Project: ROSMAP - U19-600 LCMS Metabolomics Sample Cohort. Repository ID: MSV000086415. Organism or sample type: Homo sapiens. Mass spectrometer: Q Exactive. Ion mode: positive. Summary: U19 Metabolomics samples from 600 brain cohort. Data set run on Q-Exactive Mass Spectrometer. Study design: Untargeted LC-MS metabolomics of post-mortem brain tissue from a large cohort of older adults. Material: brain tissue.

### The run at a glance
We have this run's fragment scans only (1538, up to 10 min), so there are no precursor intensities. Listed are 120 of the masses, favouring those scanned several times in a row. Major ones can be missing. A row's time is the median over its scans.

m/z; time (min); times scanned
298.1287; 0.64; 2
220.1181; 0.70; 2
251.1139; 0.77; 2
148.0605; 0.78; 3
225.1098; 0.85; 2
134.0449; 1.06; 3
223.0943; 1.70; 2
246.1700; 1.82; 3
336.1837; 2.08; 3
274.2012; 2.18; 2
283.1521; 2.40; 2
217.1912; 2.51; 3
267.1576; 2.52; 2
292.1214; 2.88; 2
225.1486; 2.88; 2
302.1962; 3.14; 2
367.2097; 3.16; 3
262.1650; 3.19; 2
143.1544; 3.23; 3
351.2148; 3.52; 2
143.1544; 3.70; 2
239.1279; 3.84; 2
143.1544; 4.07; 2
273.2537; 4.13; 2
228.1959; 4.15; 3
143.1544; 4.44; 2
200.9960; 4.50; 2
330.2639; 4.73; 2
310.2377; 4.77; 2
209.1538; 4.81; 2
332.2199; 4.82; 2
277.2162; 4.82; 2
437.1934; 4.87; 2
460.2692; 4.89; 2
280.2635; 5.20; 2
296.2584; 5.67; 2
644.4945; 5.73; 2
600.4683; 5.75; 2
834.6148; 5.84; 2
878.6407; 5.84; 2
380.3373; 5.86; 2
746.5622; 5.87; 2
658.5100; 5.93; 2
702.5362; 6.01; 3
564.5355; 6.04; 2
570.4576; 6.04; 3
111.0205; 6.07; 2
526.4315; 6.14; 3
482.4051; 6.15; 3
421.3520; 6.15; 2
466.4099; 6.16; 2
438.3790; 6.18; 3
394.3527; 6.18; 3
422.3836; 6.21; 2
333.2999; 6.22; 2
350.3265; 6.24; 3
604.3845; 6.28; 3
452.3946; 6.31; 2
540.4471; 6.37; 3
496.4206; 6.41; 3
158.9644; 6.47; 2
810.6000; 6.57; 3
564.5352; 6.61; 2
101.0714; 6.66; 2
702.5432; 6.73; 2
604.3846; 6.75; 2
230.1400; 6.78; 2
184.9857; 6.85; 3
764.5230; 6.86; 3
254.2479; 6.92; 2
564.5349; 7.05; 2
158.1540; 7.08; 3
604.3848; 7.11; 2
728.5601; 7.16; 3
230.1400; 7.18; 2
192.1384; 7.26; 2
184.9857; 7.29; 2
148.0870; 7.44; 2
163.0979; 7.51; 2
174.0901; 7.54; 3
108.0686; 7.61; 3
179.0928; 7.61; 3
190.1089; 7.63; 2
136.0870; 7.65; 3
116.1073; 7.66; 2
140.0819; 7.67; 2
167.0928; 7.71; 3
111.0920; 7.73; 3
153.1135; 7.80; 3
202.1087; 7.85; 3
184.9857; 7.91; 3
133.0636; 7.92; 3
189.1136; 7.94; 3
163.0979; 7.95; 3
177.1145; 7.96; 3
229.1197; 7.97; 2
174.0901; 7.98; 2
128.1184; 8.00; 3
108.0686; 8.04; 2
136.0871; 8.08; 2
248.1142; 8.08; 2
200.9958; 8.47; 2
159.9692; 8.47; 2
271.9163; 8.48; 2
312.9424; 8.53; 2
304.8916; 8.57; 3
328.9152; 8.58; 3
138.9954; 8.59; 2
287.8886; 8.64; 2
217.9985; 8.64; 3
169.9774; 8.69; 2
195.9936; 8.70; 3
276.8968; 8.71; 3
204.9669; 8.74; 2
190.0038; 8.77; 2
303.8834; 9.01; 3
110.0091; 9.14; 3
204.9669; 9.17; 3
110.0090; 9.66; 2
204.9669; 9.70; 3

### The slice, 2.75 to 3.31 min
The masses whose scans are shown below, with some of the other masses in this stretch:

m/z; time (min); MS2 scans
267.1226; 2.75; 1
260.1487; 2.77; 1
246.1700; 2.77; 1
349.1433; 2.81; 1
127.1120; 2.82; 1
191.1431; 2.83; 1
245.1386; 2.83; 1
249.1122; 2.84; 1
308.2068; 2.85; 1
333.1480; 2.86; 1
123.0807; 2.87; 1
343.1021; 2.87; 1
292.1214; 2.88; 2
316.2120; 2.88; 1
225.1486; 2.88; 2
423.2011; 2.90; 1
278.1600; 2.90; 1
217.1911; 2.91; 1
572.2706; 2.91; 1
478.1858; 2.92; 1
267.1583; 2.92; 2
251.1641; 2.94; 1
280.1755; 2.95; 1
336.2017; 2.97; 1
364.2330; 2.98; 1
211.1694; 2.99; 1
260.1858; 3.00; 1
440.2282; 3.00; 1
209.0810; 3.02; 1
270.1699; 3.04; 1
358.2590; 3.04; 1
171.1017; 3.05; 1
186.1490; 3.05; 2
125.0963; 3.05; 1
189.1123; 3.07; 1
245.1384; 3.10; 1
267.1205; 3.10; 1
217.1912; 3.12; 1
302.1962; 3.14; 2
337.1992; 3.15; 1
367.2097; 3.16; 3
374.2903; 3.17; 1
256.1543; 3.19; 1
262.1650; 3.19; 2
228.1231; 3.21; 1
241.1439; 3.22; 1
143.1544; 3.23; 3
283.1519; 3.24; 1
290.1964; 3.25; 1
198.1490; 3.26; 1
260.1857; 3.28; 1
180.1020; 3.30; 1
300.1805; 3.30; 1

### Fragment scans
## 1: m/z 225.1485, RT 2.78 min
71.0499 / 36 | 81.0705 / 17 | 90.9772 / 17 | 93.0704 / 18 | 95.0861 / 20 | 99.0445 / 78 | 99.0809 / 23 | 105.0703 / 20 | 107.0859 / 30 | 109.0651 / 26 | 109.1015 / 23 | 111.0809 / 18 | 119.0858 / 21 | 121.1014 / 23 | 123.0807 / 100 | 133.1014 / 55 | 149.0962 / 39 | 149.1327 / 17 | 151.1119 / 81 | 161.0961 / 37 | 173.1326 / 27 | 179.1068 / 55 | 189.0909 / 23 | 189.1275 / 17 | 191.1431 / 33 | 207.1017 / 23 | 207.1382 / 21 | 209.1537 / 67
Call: Ion formula C13H21O3+; adduct and structure open.
Peak formulas, by exact mass: 71.0499 C4H7O+ (loss of C9H14O2) | 81.0705 C6H9+ (loss of C7H12O3) | 93.0704 C7H9+ (loss of C6H12O3) | 95.0861 C7H11+ (loss of C6H10O3) | 99.0445 C5H7O2+ (loss of C8H14O) | 99.0809 C6H11O+ (loss of C7H10O2) | 105.0703 C8H9+ (loss of C5H12O3) | 107.0859 C8H11+ (loss of C5H10O3) | 109.0651 C7H9O+ (loss of C6H12O2) | 109.1015 C8H13+ (loss of C5H8O3) | 111.0809 C7H11O+ (loss of C6H10O2) | 119.0858 C9H11+ (loss of C4H10O3) | 121.1014 C9H13+ (loss of C4H8O3) | 123.0807 C8H11O+ (loss of C5H10O2) | 133.1014 C10H13+ (loss of C3H8O3) | 149.0962 C10H13O+ (loss of C3H8O2) | 149.1327 C11H17+ (loss of C2H4O3) | 151.1119 C10H15O+ (loss of C3H6O2) | 161.0961 C11H13O+ | 179.1068 C11H15O2+ (loss of C2H6O) | 189.1275 C13H17O+ (loss of 2 H2O) | 207.1382 C13H19O2+ (loss of H2O)

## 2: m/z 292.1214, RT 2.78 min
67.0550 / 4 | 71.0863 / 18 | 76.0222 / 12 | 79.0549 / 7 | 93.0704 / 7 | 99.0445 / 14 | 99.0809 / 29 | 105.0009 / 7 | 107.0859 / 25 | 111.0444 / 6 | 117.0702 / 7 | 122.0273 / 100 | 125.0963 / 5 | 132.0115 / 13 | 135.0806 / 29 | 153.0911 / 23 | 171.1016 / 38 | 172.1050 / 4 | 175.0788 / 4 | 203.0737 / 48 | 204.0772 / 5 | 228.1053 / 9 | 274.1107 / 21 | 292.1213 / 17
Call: Ion C12H22NO5S+, likely [M+H]+ of C12H21NO5S; structure open. Class: Carboxylic acids and derivatives.
Peak formulas, by exact mass: 67.0550 C5H7+ | 71.0863 C5H11+ | 76.0222 C2H6NS+ | 79.0549 C6H7+ | 93.0704 C7H9+ (loss of C5H13NO5S) | 99.0445 C5H7O2+ (loss of C7H15NO3S) | 99.0809 C6H11O+ (loss of C6H11NO4S) | 105.0009 C3H5O2S+ (loss of C9H17NO3) | 107.0859 C8H11+ (loss of C4H11NO5S) | 111.0444 C6H7O2+ (loss of C6H15NO3S) | 117.0702 C9H9+ | 122.0273 C3H8NO2S+ (loss of C9H14O3) | 125.0963 C8H13O+ (loss of C4H9NO4S) | 132.0115 C4H6NO2S+ (loss of C8H16O3) | 135.0806 C9H11O+ | 153.0911 C9H13O2+ (loss of C3H9NO3S) | 171.1016 C9H15O3+ (loss of C3H7NO2S) | 175.0788 C8H15O2S+ (loss of C4H7NO3) | 203.0737 C9H15O3S+ (loss of C3H7NO2) | 228.1053 C11H18NO2S+ (loss of CH2O2 + H2O) | 274.1107 C12H20NO4S+ (loss of H2O) | 292.1213 C12H22NO5S+ (precursor)

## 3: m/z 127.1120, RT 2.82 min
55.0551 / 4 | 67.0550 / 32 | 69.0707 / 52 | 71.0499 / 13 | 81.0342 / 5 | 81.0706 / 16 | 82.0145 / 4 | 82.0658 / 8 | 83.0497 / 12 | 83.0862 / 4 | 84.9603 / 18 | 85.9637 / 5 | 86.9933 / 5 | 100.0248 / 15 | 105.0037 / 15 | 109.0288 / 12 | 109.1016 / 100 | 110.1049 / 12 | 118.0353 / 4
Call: Ion formula C8H15O+; adduct and structure open.
Peak formulas, by exact mass: 55.0551 C4H7+ (loss of C4H8O) | 67.0550 C5H7+ (loss of C3H8O) | 69.0707 C5H9+ (loss of C3H6O) | 71.0499 C4H7O+ (loss of C4H8) | 81.0706 C6H9+ (loss of C2H6O) | 83.0497 C5H7O+ (loss of C3H8) | 83.0862 C6H11+ (loss of C2H4O) | 109.1016 C8H13+ (loss of H2O)
Structure candidates for C8H14O [M+H]+, most likely first: sulcatone, CC(=O)CCC=C(C)C, p=0.32 | 5-Octen-2-one, CCC=CCCC(C)=O, p=0.05 | 5-Methyl-5-hepten-2-one, CC=C(C)CCC(C)=O, p=0.05 | none of these, p=0.58

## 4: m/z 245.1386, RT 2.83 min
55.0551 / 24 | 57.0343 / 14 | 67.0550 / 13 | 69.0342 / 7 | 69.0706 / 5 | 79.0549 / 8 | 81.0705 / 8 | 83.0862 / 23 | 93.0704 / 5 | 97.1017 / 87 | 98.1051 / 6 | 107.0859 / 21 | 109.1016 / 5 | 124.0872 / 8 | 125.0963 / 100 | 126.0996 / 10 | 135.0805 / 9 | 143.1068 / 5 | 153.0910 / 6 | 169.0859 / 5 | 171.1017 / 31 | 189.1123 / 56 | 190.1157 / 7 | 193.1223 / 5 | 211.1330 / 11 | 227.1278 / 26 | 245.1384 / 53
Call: Ion formula C12H21O5+; adduct and structure open.
Peak formulas, by exact mass: 55.0551 C4H7+ (loss of C8H14O5) | 57.0343 C3H5O+ (loss of C9H16O4) | 67.0550 C5H7+ (loss of C7H14O5) | 69.0342 C4H5O+ (loss of C8H16O4) | 69.0706 C5H9+ (loss of C7H12O5) | 79.0549 C6H7+ (loss of C6H14O5) | 81.0705 C6H9+ (loss of C6H12O5) | 83.0862 C6H11+ (loss of C6H10O5) | 93.0704 C7H9+ (loss of C5H12O5) | 97.1017 C7H13+ (loss of C5H8O5) | 107.0859 C8H11+ (loss of C4H10O5) | 109.1016 C8H13+ (loss of C4H8O5) | 125.0963 C8H13O+ (loss of C4H8O4) | 135.0805 C9H11O+ | 143.1068 C8H15O2+ (loss of C4H6O3) | 153.0910 C9H13O2+ (loss of C3H8O3) | 169.0859 C9H13O3+ (loss of C3H8O2) | 171.1017 C9H15O3+ (loss of C3H6O2) | 189.1123 C9H17O4+ (loss of C3H4O) | 227.1278 C12H19O4+ (loss of H2O) | 245.1384 C12H21O5+ (precursor)

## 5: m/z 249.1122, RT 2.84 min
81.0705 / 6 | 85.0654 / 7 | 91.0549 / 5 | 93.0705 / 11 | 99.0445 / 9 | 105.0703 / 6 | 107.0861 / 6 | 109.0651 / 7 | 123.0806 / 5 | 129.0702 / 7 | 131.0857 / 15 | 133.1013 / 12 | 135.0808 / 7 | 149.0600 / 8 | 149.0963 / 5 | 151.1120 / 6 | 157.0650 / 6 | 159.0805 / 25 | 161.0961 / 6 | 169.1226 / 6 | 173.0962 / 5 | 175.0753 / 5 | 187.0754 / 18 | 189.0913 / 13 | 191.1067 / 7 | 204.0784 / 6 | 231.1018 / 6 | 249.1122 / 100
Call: Ion formula C14H17O4+; adduct and structure open.
Peak formulas, by exact mass: 81.0705 C6H9+ (loss of C8H8O4) | 85.0654 C5H9O+ (loss of C9H8O3) | 91.0549 C7H7+ (loss of C7H10O4) | 93.0705 C7H9+ (loss of C7H8O4) | 99.0445 C5H7O2+ (loss of C9H10O2) | 105.0703 C8H9+ (loss of C6H8O4) | 107.0861 C8H11+ (loss of C6H6O4) | 109.0651 C7H9O+ (loss of C7H8O3) | 123.0806 C8H11O+ (loss of C6H6O3) | 129.0702 C10H9+ (loss of C4H8O4) | 131.0857 C10H11+ (loss of C4H6O4) | 133.1013 C10H13+ (loss of C4H4O4) | 135.0808 C9H11O+ (loss of C5H6O3) | 149.0600 C9H9O2+ (loss of C5H8O2) | 149.0963 C10H13O+ (loss of C4H4O3) | 151.1120 C10H15O+ (loss of C4H2O3) | 157.0650 C11H9O+ (loss of C3H8O3) | 159.0805 C11H11O+ (loss of C3H6O3) | 161.0961 C11H13O+ (loss of C3H4O3) | 173.0962 C12H13O+ (loss of C2H4O3) | 175.0753 C11H11O2+ (loss of C3H6O2) | 187.0754 C12H11O2+ (loss of C2H6O2) | 189.0913 C12H13O2+ (loss of C2H4O2) | 191.1067 C12H15O2+ (loss of C2H2O2) | 204.0784 C12H12O3+• | 231.1018 C14H15O3+ (loss of H2O) | 249.1122 C14H17O4+ (precursor)

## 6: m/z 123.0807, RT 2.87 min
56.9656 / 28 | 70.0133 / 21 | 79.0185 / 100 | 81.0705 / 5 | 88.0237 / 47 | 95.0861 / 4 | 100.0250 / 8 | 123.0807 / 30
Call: Ion C8H11O+, likely [M+H]+ of C8H10O; structure open.
Peak formulas, by exact mass: 79.0185 C5H3O+ (loss of C3H8) | 81.0705 C6H9+ (loss of C2H2O) | 95.0861 C7H11+ (loss of CO) | 123.0807 C8H11O+ (precursor)

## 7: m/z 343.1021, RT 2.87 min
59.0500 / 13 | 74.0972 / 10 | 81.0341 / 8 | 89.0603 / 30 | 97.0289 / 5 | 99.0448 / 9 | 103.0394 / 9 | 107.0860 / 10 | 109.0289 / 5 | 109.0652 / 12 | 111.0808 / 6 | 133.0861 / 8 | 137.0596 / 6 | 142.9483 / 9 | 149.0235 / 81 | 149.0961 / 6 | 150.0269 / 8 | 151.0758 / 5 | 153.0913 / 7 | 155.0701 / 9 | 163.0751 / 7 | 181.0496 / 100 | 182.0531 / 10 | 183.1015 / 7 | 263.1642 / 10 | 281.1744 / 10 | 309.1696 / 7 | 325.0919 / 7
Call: Ion formula C15H19O9+; adduct and structure open.
Peak formulas, by exact mass: 59.0500 C3H7O+ | 81.0341 C5H5O+ | 89.0603 C4H9O2+ | 97.0289 C5H5O2+ | 99.0448 C5H7O2+ | 103.0394 C4H7O3+ | 107.0860 C8H11+ | 109.0289 C6H5O2+ | 109.0652 C7H9O+ | 111.0808 C7H11O+ | 133.0861 C6H13O3+ | 137.0596 C8H9O2+ | 149.0235 C8H5O3+ (loss of C7H14O6) | 149.0961 C10H13O+ (loss of C5H6O8) | 151.0758 C9H11O2+ (loss of C6H8O7) | 153.0913 C9H13O2+ (loss of C6H6O7) | 155.0701 C8H11O3+ (loss of C7H8O6) | 163.0751 C10H11O2+ (loss of C5H8O7) | 181.0496 C9H9O4+ (loss of C6H10O5) | 183.1015 C10H15O3+ (loss of C5H4O6) | 325.0919 C15H17O8+ (loss of H2O)

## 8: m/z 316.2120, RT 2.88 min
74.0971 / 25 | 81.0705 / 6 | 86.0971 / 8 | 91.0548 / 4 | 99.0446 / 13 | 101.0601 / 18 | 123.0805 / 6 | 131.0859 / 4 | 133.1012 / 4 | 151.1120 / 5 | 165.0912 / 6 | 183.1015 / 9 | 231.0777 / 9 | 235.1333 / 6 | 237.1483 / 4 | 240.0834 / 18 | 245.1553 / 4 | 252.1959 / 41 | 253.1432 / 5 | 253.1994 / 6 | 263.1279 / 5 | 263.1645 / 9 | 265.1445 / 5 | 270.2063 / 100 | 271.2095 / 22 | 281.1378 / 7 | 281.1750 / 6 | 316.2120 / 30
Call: Ion formula C16H30NO5+; adduct and structure open.
Peak formulas, by exact mass: 74.0971 C4H12N+ | 81.0705 C6H9+ | 86.0971 C5H12N+ | 91.0548 C7H7+ | 99.0446 C5H7O2+ | 101.0601 C5H9O2+ | 123.0805 C8H11O+ (loss of C8H19NO4) | 131.0859 C10H11+ | 133.1012 C10H13+ | 151.1120 C10H15O+ (loss of C6H15NO4) | 165.0912 C10H13O2+ | 183.1015 C10H15O3+ (loss of C6H15NO2) | 235.1333 C14H19O3+ | 237.1483 C14H21O3+ | 245.1553 C16H21O2+ | 252.1959 C15H26NO2+ (loss of CH2O2 + H2O) | 253.1432 C14H21O4+ | 263.1645 C16H23O3+ (loss of 2 H2O + NH3) | 270.2063 C15H28NO3+ (loss of CH2O2) | 281.1750 C16H25O4+ (loss of H2O + NH3) | 316.2120 C16H30NO5+ (precursor)

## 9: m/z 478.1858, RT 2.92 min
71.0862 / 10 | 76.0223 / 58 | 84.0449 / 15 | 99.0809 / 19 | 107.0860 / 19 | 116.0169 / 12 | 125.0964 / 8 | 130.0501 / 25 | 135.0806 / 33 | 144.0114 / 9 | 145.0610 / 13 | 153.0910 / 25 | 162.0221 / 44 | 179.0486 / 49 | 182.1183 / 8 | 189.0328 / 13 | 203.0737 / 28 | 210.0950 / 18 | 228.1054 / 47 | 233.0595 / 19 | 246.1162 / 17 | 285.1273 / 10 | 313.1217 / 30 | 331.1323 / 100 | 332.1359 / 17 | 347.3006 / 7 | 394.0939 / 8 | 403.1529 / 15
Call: Ion C19H32N3O9S+, likely [M+H]+ of C19H31N3O9S; structure open. Class: Carboxylic acids and derivatives.
Peak formulas, by exact mass: 71.0862 C5H11+ | 76.0223 C2H6NS+ | 84.0449 C4H6NO+ | 99.0809 C6H11O+ | 107.0860 C8H11+ | 116.0169 C4H6NOS+ | 125.0964 C8H13O+ | 130.0501 C5H8NO3+ | 135.0806 C9H11O+ | 144.0114 C5H6NO2S+ | 145.0610 C5H9N2O3+ | 153.0910 C9H13O2+ | 162.0221 C5H8NO3S+ | 179.0486 C5H11N2O3S+ | 182.1183 C10H16NO2+ | 203.0737 C9H15O3S+ | 210.0950 C11H16NOS+ | 228.1054 C11H18NO2S+ | 246.1162 C11H20NO3S+ | 285.1273 C13H21N2O3S+ (loss of C6H11NO6) | 313.1217 C14H21N2O4S+ (loss of C5H11NO5) | 331.1323 C14H23N2O5S+ (loss of C5H9NO4)
Structure candidates for C19H31N3O9S [M+H]+, most likely first: CCCCCC(=O)C(CC(=O)O)SCC(NC(=O)CCC(N)C(=O)O)C(=O)NCC(=O)O (in silico), p=0.05 | NC(CCC(=O)NC(CSC1CC(=O)OC1CCCCCO)C(=O)NCC(=O)O)C(=O)O (in silico), p=0.04 | CCCCCC(=O)CC(SCC(NC(=O)CCC(N)C(=O)O)C(=O)NCC(=O)O)C(=O)O (in silico), p=0.03 | none of these, p=0.88

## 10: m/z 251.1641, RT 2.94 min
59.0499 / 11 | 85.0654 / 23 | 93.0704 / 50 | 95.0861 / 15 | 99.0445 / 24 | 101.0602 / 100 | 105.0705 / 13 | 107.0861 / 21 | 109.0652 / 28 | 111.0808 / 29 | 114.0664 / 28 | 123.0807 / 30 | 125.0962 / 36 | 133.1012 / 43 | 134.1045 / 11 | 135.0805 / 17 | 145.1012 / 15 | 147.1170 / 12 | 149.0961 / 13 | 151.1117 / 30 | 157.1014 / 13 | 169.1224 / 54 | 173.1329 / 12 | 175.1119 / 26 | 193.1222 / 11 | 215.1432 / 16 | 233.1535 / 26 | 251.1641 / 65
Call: Ion formula C15H23O3+; adduct and structure open.
Peak formulas, by exact mass: 59.0499 C3H7O+ (loss of C12H16O2) | 85.0654 C5H9O+ (loss of C10H14O2) | 93.0704 C7H9+ (loss of C8H14O3) | 95.0861 C7H11+ (loss of C8H12O3) | 99.0445 C5H7O2+ (loss of C10H16O) | 101.0602 C5H9O2+ (loss of C10H14O) | 105.0705 C8H9+ (loss of C7H14O3) | 107.0861 C8H11+ (loss of C7H12O3) | 109.0652 C7H9O+ (loss of C8H14O2) | 111.0808 C7H11O+ (loss of C8H12O2) | 123.0807 C8H11O+ (loss of C7H12O2) | 125.0962 C8H13O+ (loss of C7H10O2) | 133.1012 C10H13+ (loss of C5H10O3) | 135.0805 C9H11O+ (loss of C6H12O2) | 145.1012 C11H13+ (loss of C4H10O3) | 147.1170 C11H15+ (loss of C4H8O3) | 149.0961 C10H13O+ (loss of C5H10O2) | 151.1117 C10H15O+ (loss of C5H8O2) | 157.1014 C12H13+ | 169.1224 C10H17O2+ (loss of C5H6O) | 173.1329 C13H17+ (loss of C2H6O3) | 175.1119 C12H15O+ (loss of C3H8O2) | 193.1222 C12H17O2+ (loss of C3H6O) | 215.1432 C15H19O+ (loss of 2 H2O) | 233.1535 C15H21O2+ (loss of H2O) | 251.1641 C15H23O3+ (precursor)

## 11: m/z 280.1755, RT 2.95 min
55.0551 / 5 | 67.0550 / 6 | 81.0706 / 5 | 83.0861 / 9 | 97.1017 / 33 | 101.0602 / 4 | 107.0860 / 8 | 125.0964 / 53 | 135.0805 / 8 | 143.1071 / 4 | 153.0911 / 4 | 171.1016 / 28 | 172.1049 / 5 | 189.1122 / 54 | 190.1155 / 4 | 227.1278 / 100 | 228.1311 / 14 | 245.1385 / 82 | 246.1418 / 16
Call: Ion C12H26NO6+, likely [M+NH4]+ of C12H22O6; structure open.
Peak formulas, by exact mass: 55.0551 C4H7+ | 67.0550 C5H7+ | 81.0706 C6H9+ | 83.0861 C6H11+ (loss of C6H15NO6) | 97.1017 C7H13+ (loss of C5H13NO6) | 101.0602 C5H9O2+ (loss of C7H17NO4) | 107.0860 C8H11+ | 125.0964 C8H13O+ | 135.0805 C9H11O+ | 143.1071 C8H15O2+ (loss of C4H11NO4) | 153.0911 C9H13O2+ | 171.1016 C9H15O3+ | 189.1122 C9H17O4+ (loss of C3H9NO2) | 227.1278 C12H19O4+ (loss of 2 H2O + NH3) | 245.1385 C12H21O5+ (loss of H2O + NH3)

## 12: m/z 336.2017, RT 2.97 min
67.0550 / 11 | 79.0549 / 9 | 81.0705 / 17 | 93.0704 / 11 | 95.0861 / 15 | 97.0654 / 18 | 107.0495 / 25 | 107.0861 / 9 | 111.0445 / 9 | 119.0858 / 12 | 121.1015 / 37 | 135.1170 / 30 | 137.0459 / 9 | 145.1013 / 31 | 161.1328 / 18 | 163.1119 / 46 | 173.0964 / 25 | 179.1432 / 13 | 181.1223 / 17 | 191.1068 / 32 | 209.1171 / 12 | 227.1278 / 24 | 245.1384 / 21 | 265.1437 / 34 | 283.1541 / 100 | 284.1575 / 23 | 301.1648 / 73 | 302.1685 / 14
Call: Ion C15H30NO7+, likely [M+NH4]+ of C15H26O7; structure open.
Peak formulas, by exact mass: 67.0550 C5H7+ | 79.0549 C6H7+ | 81.0705 C6H9+ | 93.0704 C7H9+ | 95.0861 C7H11+ | 97.0654 C6H9O+ | 107.0495 C7H7O+ | 107.0861 C8H11+ | 111.0445 C6H7O2+ | 119.0858 C9H11+ | 121.1015 C9H13+ | 135.1170 C10H15+ | 145.1013 C11H13+ | 161.1328 C12H17+ | 163.1119 C11H15O+ | 173.0964 C12H13O+ | 179.1432 C12H19O+ | 181.1223 C11H17O2+ | 191.1068 C12H15O2+ | 209.1171 C12H17O3+ | 227.1278 C12H19O4+ | 245.1384 C12H21O5+ (loss of C3H9NO2) | 265.1437 C15H21O4+ | 283.1541 C15H23O5+ (loss of 2 H2O + NH3) | 301.1648 C15H25O6+ (loss of H2O + NH3)

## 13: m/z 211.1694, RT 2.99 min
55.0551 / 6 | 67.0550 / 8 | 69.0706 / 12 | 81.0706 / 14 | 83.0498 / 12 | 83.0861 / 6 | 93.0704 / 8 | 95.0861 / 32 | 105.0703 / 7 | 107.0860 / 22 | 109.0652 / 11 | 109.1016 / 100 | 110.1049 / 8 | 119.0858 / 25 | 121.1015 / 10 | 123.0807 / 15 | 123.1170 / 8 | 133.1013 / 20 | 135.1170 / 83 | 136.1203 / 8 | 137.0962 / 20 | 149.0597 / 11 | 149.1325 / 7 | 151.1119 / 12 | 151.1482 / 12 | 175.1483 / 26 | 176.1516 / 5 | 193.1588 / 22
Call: Ion formula C13H23O2+; adduct and structure open.
Peak formulas, by exact mass: 55.0551 C4H7+ (loss of C9H16O2) | 67.0550 C5H7+ (loss of C8H16O2) | 69.0706 C5H9+ (loss of C8H14O2) | 81.0706 C6H9+ (loss of C7H14O2) | 83.0498 C5H7O+ (loss of C8H16O) | 83.0861 C6H11+ (loss of C7H12O2) | 93.0704 C7H9+ (loss of C6H14O2) | 95.0861 C7H11+ (loss of C6H12O2) | 105.0703 C8H9+ | 107.0860 C8H11+ (loss of C5H12O2) | 109.0652 C7H9O+ (loss of C6H14O) | 109.1016 C8H13+ (loss of C5H10O2) | 121.1015 C9H13+ (loss of C4H10O2) | 123.0807 C8H11O+ (loss of C5H12O) | 123.1170 C9H15+ (loss of C4H8O2) | 133.1013 C10H13+ | 135.1170 C10H15+ (loss of C3H8O2) | 137.0962 C9H13O+ (loss of C4H10O) | 149.1325 C11H17+ (loss of C2H6O2) | 151.1119 C10H15O+ (loss of C3H8O) | 151.1482 C11H19+ (loss of C2H4O2) | 175.1483 C13H19+ (loss of 2 H2O) | 193.1588 C13H21O+ (loss of H2O)

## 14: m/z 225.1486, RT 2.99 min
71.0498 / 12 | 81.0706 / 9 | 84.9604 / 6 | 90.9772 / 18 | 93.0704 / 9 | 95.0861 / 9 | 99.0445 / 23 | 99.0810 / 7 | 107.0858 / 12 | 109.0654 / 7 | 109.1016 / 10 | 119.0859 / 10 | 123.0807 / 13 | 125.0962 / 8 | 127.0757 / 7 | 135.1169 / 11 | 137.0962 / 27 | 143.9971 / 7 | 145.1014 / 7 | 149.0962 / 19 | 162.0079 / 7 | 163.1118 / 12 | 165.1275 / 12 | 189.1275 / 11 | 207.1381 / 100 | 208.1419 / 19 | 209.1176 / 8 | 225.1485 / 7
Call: Ion formula C13H21O3+; adduct and structure open.
Peak formulas, by exact mass: 71.0498 C4H7O+ (loss of C9H14O2) | 81.0706 C6H9+ (loss of C7H12O3) | 93.0704 C7H9+ (loss of C6H12O3) | 95.0861 C7H11+ (loss of C6H10O3) | 99.0445 C5H7O2+ (loss of C8H14O) | 99.0810 C6H11O+ (loss of C7H10O2) | 107.0858 C8H11+ (loss of C5H10O3) | 109.0654 C7H9O+ (loss of C6H12O2) | 109.1016 C8H13+ (loss of C5H8O3) | 119.0859 C9H11+ (loss of C4H10O3) | 123.0807 C8H11O+ (loss of C5H10O2) | 125.0962 C8H13O+ (loss of C5H8O2) | 127.0757 C7H11O2+ (loss of C6H10O) | 135.1169 C10H15+ (loss of C3H6O3) | 137.0962 C9H13O+ (loss of C4H8O2) | 145.1014 C11H13+ | 149.0962 C10H13O+ (loss of C3H8O2) | 163.1118 C11H15O+ (loss of C2H6O2) | 165.1275 C11H17O+ (loss of C2H4O2) | 189.1275 C13H17O+ (loss of 2 H2O) | 207.1381 C13H19O2+ (loss of H2O) | 209.1176 C12H17O3+ (loss of CH4) | 225.1485 C13H21O3+ (precursor)

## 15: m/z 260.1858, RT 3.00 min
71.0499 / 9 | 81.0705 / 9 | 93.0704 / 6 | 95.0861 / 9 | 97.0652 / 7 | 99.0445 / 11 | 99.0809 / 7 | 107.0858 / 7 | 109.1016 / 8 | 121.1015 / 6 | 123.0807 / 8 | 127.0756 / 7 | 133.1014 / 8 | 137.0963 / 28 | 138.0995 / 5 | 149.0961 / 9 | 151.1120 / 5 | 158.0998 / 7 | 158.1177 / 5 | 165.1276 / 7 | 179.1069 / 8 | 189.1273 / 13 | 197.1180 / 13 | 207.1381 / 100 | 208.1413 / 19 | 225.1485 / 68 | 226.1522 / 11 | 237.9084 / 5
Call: Ion C13H26NO4+, likely [M+NH4]+ of C13H22O4; structure open.
Peak formulas, by exact mass: 71.0499 C4H7O+ (loss of C9H19NO3) | 81.0705 C6H9+ (loss of C7H17NO4) | 93.0704 C7H9+ | 95.0861 C7H11+ (loss of C6H15NO4) | 97.0652 C6H9O+ (loss of C7H17NO3) | 99.0445 C5H7O2+ (loss of C8H19NO2) | 99.0809 C6H11O+ (loss of C7H15NO3) | 107.0858 C8H11+ | 109.1016 C8H13+ (loss of C5H13NO4) | 121.1015 C9H13+ | 123.0807 C8H11O+ | 127.0756 C7H11O2+ (loss of C6H15NO2) | 133.1014 C10H13+ | 137.0963 C9H13O+ | 149.0961 C10H13O+ | 151.1120 C10H15O+ | 158.1177 C8H16NO2+ (loss of C5H10O2) | 165.1276 C11H17O+ | 179.1069 C11H15O2+ | 189.1273 C13H17O+ | 197.1180 C11H17O3+ | 207.1381 C13H19O2+ (loss of 2 H2O + NH3) | 225.1485 C13H21O3+ (loss of H2O + NH3)

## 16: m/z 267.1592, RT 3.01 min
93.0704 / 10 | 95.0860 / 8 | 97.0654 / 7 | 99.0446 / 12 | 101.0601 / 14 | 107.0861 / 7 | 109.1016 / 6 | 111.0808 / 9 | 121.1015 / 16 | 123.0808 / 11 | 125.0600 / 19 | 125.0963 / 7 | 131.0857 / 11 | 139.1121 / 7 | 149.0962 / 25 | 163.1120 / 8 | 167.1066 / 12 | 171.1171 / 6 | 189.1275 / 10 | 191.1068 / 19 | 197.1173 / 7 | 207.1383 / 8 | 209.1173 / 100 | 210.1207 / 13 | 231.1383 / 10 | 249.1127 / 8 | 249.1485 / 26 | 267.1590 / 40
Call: Ion formula C15H23O4+; adduct and structure open.
Peak formulas, by exact mass: 93.0704 C7H9+ (loss of C8H14O4) | 95.0860 C7H11+ (loss of C8H12O4) | 97.0654 C6H9O+ (loss of C9H14O3) | 99.0446 C5H7O2+ (loss of C10H16O2) | 101.0601 C5H9O2+ (loss of C10H14O2) | 107.0861 C8H11+ (loss of C7H12O4) | 109.1016 C8H13+ (loss of C7H10O4) | 111.0808 C7H11O+ (loss of C8H12O3) | 121.1015 C9H13+ (loss of C6H10O4) | 123.0808 C8H11O+ (loss of C7H12O3) | 125.0600 C7H9O2+ (loss of C8H14O2) | 125.0963 C8H13O+ (loss of C7H10O3) | 131.0857 C10H11+ (loss of C5H12O4) | 139.1121 C9H15O+ (loss of C6H8O3) | 149.0962 C10H13O+ (loss of C5H10O3) | 163.1120 C11H15O+ (loss of C4H8O3) | 167.1066 C10H15O2+ (loss of C5H8O2) | 171.1171 C13H15+ | 189.1275 C13H17O+ (loss of C2H6O3) | 191.1068 C12H15O2+ (loss of C3H8O2) | 197.1173 C11H17O3+ (loss of C4H6O) | 207.1383 C13H19O2+ (loss of C2H4O2) | 209.1173 C12H17O3+ (loss of C3H6O) | 231.1383 C15H19O2+ (loss of 2 H2O) | 249.1485 C15H21O3+ (loss of H2O) | 267.1590 C15H23O4+ (precursor)

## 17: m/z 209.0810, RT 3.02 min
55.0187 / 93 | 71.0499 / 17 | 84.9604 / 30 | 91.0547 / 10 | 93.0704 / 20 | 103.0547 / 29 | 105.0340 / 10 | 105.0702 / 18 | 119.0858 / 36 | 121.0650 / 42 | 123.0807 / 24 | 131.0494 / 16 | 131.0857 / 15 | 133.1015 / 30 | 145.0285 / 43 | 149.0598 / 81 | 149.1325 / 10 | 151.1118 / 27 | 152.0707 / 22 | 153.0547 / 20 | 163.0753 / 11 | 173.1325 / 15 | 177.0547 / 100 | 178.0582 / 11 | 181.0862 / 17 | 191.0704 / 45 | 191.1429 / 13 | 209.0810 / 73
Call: [M+H]+ of C11H12O4: Sinapaldehyde, COc1cc(C=CC=O)cc(OC)c1O, or an isomer much like it.
Peak formulas, by exact mass: 55.0187 C3H3O+ (loss of C8H10O3) | 71.0499 C4H7O+ (loss of C7H6O3) | 91.0547 C7H7+ (loss of C4H6O4) | 93.0704 C7H9+ (loss of C4H4O4) | 103.0547 C8H7+ (loss of C3H6O4) | 105.0340 C7H5O+ (loss of C4H8O3) | 105.0702 C8H9+ (loss of C3H4O4) | 119.0858 C9H11+ (loss of C2H2O4) | 121.0650 C8H9O+ (loss of C3H4O3) | 123.0807 C8H11O+ (loss of C3H2O3) | 131.0494 C9H7O+ (loss of C2H6O3) | 131.0857 C10H11+ (loss of CH2O4) | 145.0285 C9H5O2+ | 149.0598 C9H9O2+ (loss of C2H4O2) | 153.0547 C8H9O3+ (loss of C3H4O) | 163.0753 C10H11O2+ (loss of CH2O2) | 177.0547 C10H9O3+ (loss of CH4O) | 181.0862 C10H13O3+ (loss of CO) | 191.0704 C11H11O3+ (loss of H2O) | 209.0810 C11H13O4+ (precursor)
Structure candidates for C11H12O4 [M+H]+, most likely first: Sinapaldehyde, COc1cc(C=CC=O)cc(OC)c1O, p=0.38 | none of these, p=0.62

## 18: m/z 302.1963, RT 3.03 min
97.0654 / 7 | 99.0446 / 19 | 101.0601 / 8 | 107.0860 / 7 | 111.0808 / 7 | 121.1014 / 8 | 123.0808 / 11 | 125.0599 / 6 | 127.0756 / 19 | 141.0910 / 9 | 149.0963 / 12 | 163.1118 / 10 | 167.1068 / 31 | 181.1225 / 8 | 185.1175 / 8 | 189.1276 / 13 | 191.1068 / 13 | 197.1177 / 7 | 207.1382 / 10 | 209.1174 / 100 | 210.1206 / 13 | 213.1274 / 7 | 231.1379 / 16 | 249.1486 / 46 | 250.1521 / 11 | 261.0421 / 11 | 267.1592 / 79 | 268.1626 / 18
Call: Ion C15H28NO5+, likely [M+NH4]+ of C15H24O5; structure open.
Peak formulas, by exact mass: 97.0654 C6H9O+ | 99.0446 C5H7O2+ | 101.0601 C5H9O2+ | 107.0860 C8H11+ (loss of C7H17NO5) | 111.0808 C7H11O+ (loss of C8H17NO4) | 121.1014 C9H13+ (loss of C6H15NO5) | 123.0808 C8H11O+ (loss of C7H17NO4) | 125.0599 C7H9O2+ (loss of C8H19NO3) | 127.0756 C7H11O2+ (loss of C8H17NO3) | 141.0910 C8H13O2+ (loss of C7H15NO3) | 149.0963 C10H13O+ | 163.1118 C11H15O+ | 167.1068 C10H15O2+ (loss of C5H13NO3) | 181.1225 C11H17O2+ (loss of C4H11NO3) | 185.1175 C10H17O3+ (loss of C5H11NO2) | 189.1276 C13H17O+ | 191.1068 C12H15O2+ | 197.1177 C11H17O3+ (loss of C4H11NO2) | 207.1382 C13H19O2+ | 209.1174 C12H17O3+ | 213.1274 C15H17O+ | 231.1379 C15H19O2+ | 249.1486 C15H21O3+ (loss of 2 H2O + NH3) | 267.1592 C15H23O4+ (loss of H2O + NH3)

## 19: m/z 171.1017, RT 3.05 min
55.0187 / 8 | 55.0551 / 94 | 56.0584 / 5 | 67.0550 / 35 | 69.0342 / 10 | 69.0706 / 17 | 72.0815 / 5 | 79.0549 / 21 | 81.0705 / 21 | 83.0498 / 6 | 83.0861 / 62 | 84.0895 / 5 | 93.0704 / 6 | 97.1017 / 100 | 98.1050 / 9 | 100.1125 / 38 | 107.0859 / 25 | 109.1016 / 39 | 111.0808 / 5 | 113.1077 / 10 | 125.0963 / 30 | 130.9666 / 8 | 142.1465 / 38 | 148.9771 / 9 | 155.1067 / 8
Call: Ion formula C9H15O3+; adduct and structure open.
Peak formulas, by exact mass: 55.0187 C3H3O+ (loss of C6H12O2) | 55.0551 C4H7+ (loss of C5H8O3) | 67.0550 C5H7+ (loss of C4H8O3) | 69.0342 C4H5O+ (loss of C5H10O2) | 69.0706 C5H9+ (loss of C4H6O3) | 79.0549 C6H7+ (loss of C3H8O3) | 81.0705 C6H9+ (loss of C3H6O3) | 83.0498 C5H7O+ (loss of C4H8O2) | 83.0861 C6H11+ (loss of C3H4O3) | 93.0704 C7H9+ (loss of C2H6O3) | 97.1017 C7H13+ (loss of C2H2O3) | 107.0859 C8H11+ (loss of CH2O2 + H2O) | 109.1016 C8H13+ (loss of CH2O3) | 111.0808 C7H11O+ (loss of C2H4O2) | 125.0963 C8H13O+ (loss of CH2O2)

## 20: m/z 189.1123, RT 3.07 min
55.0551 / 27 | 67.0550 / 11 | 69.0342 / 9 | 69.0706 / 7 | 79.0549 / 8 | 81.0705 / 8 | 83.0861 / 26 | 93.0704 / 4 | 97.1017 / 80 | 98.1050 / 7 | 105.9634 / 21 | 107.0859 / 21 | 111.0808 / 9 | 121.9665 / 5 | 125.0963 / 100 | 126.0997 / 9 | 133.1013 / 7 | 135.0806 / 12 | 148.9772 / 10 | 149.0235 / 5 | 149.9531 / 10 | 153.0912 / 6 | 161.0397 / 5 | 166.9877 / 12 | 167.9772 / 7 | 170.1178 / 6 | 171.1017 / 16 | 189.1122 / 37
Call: Ion C9H17O4+, likely [M+H]+ of C9H16O4; structure open.
Peak formulas, by exact mass: 55.0551 C4H7+ (loss of C5H10O4) | 67.0550 C5H7+ (loss of C4H10O4) | 69.0342 C4H5O+ (loss of C5H12O3) | 69.0706 C5H9+ (loss of C4H8O4) | 79.0549 C6H7+ | 81.0705 C6H9+ (loss of C3H8O4) | 83.0861 C6H11+ (loss of C3H6O4) | 93.0704 C7H9+ | 97.1017 C7H13+ (loss of C2H4O4) | 107.0859 C8H11+ | 111.0808 C7H11O+ (loss of C2H6O3) | 125.0963 C8H13O+ (loss of CH2O2 + H2O) | 135.0806 C9H11O+ (loss of 3 H2O) | 153.0912 C9H13O2+ (loss of 2 H2O) | 171.1017 C9H15O3+ (loss of H2O) | 189.1122 C9H17O4+ (precursor)
Structure candidates for C9H16O4 [M+H]+, most likely first: Azelaic acid, O=C(O)CCCCCCCC(=O)O, p=0.49 | 3-ethylheptanedioic acid, CCC(CCCC(=O)O)CC(=O)O, p=0.03 | 3,4-dimethylheptanedioic acid, CC(CCC(=O)O)C(C)CC(=O)O, p=0.03 | none of these, p=0.45

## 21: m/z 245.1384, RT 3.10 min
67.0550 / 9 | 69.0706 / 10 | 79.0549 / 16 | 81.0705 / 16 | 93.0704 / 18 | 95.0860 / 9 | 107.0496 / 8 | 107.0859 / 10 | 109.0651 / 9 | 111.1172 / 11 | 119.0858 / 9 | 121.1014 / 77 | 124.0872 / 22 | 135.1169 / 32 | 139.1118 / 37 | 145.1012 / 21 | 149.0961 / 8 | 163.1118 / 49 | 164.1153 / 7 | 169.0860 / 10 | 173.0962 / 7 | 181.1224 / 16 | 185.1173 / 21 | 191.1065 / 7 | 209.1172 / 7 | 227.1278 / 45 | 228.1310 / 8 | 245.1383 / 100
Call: Ion formula C12H21O5+; adduct and structure open.
Peak formulas, by exact mass: 67.0550 C5H7+ (loss of C7H14O5) | 69.0706 C5H9+ (loss of C7H12O5) | 79.0549 C6H7+ (loss of C6H14O5) | 81.0705 C6H9+ (loss of C6H12O5) | 93.0704 C7H9+ (loss of C5H12O5) | 95.0860 C7H11+ (loss of C5H10O5) | 107.0496 C7H7O+ | 107.0859 C8H11+ (loss of C4H10O5) | 109.0651 C7H9O+ (loss of C5H12O4) | 111.1172 C8H15+ (loss of C4H6O5) | 119.0858 C9H11+ | 121.1014 C9H13+ (loss of C3H8O5) | 135.1169 C10H15+ (loss of C2H6O5) | 139.1118 C9H15O+ (loss of C3H6O4) | 145.1012 C11H13+ | 149.0961 C10H13O+ | 163.1118 C11H15O+ | 169.0860 C9H13O3+ (loss of C3H8O2) | 173.0962 C12H13O+ | 181.1224 C11H17O2+ (loss of CH2O2 + H2O) | 185.1173 C10H17O3+ (loss of C2H4O2) | 191.1065 C12H15O2+ (loss of 3 H2O) | 209.1172 C12H17O3+ (loss of 2 H2O) | 227.1278 C12H19O4+ (loss of H2O) | 245.1383 C12H21O5+ (precursor)

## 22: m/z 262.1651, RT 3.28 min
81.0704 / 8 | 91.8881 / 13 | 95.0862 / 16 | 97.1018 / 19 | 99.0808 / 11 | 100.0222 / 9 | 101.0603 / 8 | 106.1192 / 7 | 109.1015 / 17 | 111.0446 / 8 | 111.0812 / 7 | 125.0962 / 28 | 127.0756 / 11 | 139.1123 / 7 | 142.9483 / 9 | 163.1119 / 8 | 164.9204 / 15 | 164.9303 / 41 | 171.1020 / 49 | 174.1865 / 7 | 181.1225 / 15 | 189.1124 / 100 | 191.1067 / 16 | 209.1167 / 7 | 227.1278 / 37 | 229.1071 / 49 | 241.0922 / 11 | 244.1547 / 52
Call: Ion formula C12H24NO5+; adduct and structure open.
Peak formulas, by exact mass: 81.0704 C6H9+ (loss of C6H15NO5) | 95.0862 C7H11+ (loss of C5H13NO5) | 97.1018 C7H13+ (loss of C5H11NO5) | 99.0808 C6H11O+ (loss of C6H13NO4) | 101.0603 C5H9O2+ (loss of C7H15NO3) | 109.1015 C8H13+ (loss of C4H11NO5) | 111.0446 C6H7O2+ | 111.0812 C7H11O+ (loss of C5H13NO4) | 125.0962 C8H13O+ (loss of C4H11NO4) | 127.0756 C7H11O2+ (loss of C5H13NO3) | 139.1123 C9H15O+ (loss of C3H9NO4) | 163.1119 C11H15O+ | 171.1020 C9H15O3+ (loss of C3H9NO2) | 174.1865 C10H24NO+ (loss of C2O4) | 181.1225 C11H17O2+ | 189.1124 C9H17O4+ (loss of C3H7NO) | 191.1067 C12H15O2+ | 227.1278 C12H19O4+ (loss of H2O + NH3) | 244.1547 C12H22NO4+ (loss of H2O)

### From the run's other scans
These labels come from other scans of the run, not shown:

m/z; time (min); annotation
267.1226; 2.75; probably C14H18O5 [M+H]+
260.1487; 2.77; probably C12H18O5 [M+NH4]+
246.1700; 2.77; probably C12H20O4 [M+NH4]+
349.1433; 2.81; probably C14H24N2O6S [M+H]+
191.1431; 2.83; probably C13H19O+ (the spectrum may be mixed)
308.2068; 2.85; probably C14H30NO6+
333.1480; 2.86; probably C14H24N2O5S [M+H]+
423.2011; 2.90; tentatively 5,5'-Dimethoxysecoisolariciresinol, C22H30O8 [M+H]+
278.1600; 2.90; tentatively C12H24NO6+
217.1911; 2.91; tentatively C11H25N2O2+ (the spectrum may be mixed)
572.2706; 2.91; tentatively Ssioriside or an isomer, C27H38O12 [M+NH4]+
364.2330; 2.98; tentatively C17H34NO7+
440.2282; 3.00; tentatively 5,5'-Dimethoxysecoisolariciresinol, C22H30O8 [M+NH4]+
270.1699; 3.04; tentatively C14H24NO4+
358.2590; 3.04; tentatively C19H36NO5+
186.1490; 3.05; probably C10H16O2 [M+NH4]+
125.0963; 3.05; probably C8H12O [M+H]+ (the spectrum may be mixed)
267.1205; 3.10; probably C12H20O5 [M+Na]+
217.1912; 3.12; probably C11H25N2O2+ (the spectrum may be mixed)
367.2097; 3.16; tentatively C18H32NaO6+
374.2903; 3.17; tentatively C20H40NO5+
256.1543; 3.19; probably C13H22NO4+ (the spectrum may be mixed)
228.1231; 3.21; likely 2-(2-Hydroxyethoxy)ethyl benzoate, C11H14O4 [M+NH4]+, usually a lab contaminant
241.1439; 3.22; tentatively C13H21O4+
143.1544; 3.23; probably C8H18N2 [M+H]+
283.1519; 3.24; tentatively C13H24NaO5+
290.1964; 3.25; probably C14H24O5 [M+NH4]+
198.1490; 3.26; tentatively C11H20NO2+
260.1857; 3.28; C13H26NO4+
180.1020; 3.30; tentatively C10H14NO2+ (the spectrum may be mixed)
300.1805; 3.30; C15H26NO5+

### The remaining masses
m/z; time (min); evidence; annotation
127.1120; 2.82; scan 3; C8H15O+
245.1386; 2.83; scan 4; C12H21O5+
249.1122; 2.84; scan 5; C14H17O4+
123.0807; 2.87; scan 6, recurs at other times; probably C8H10O [M+H]+ (perhaps background, or a peak's tail)
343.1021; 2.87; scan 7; C15H19O9+
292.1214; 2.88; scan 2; probably C12H21NO5S [M+H]+
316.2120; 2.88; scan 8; C16H30NO5+
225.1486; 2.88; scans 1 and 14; C13H21O3+
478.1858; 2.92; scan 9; probably C19H31N3O9S [M+H]+
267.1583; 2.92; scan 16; C15H23O4+
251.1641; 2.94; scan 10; C15H23O3+
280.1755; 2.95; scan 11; probably C12H22O6 [M+NH4]+
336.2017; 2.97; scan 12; probably C15H26O7 [M+NH4]+
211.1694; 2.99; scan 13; C13H23O2+
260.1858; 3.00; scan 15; probably C13H22O4 [M+NH4]+
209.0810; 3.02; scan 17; Sinapaldehyde or an isomer, C11H12O4 [M+H]+
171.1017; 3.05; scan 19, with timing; probably [M+H-H2O]+ of the molecule that gives 189.1123 (C9H16O4)
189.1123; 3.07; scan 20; probably C9H16O4 [M+H]+
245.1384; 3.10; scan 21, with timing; probably [M+H]+ of the molecule that gives 267.1205 (C12H20O5)
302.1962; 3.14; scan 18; probably C15H24O5 [M+NH4]+
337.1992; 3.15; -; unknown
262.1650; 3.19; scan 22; C12H24NO5+

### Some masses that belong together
- At 3.07 min, 2 masses probably come from one molecule, C9H16O4: 189.1123 [M+H]+ and 171.1017 [M+H-H2O]+.
- At 3.10 min, 2 masses probably come from one molecule, C12H20O5: 267.1205 [M+Na]+ and 245.1384 [M+H]+.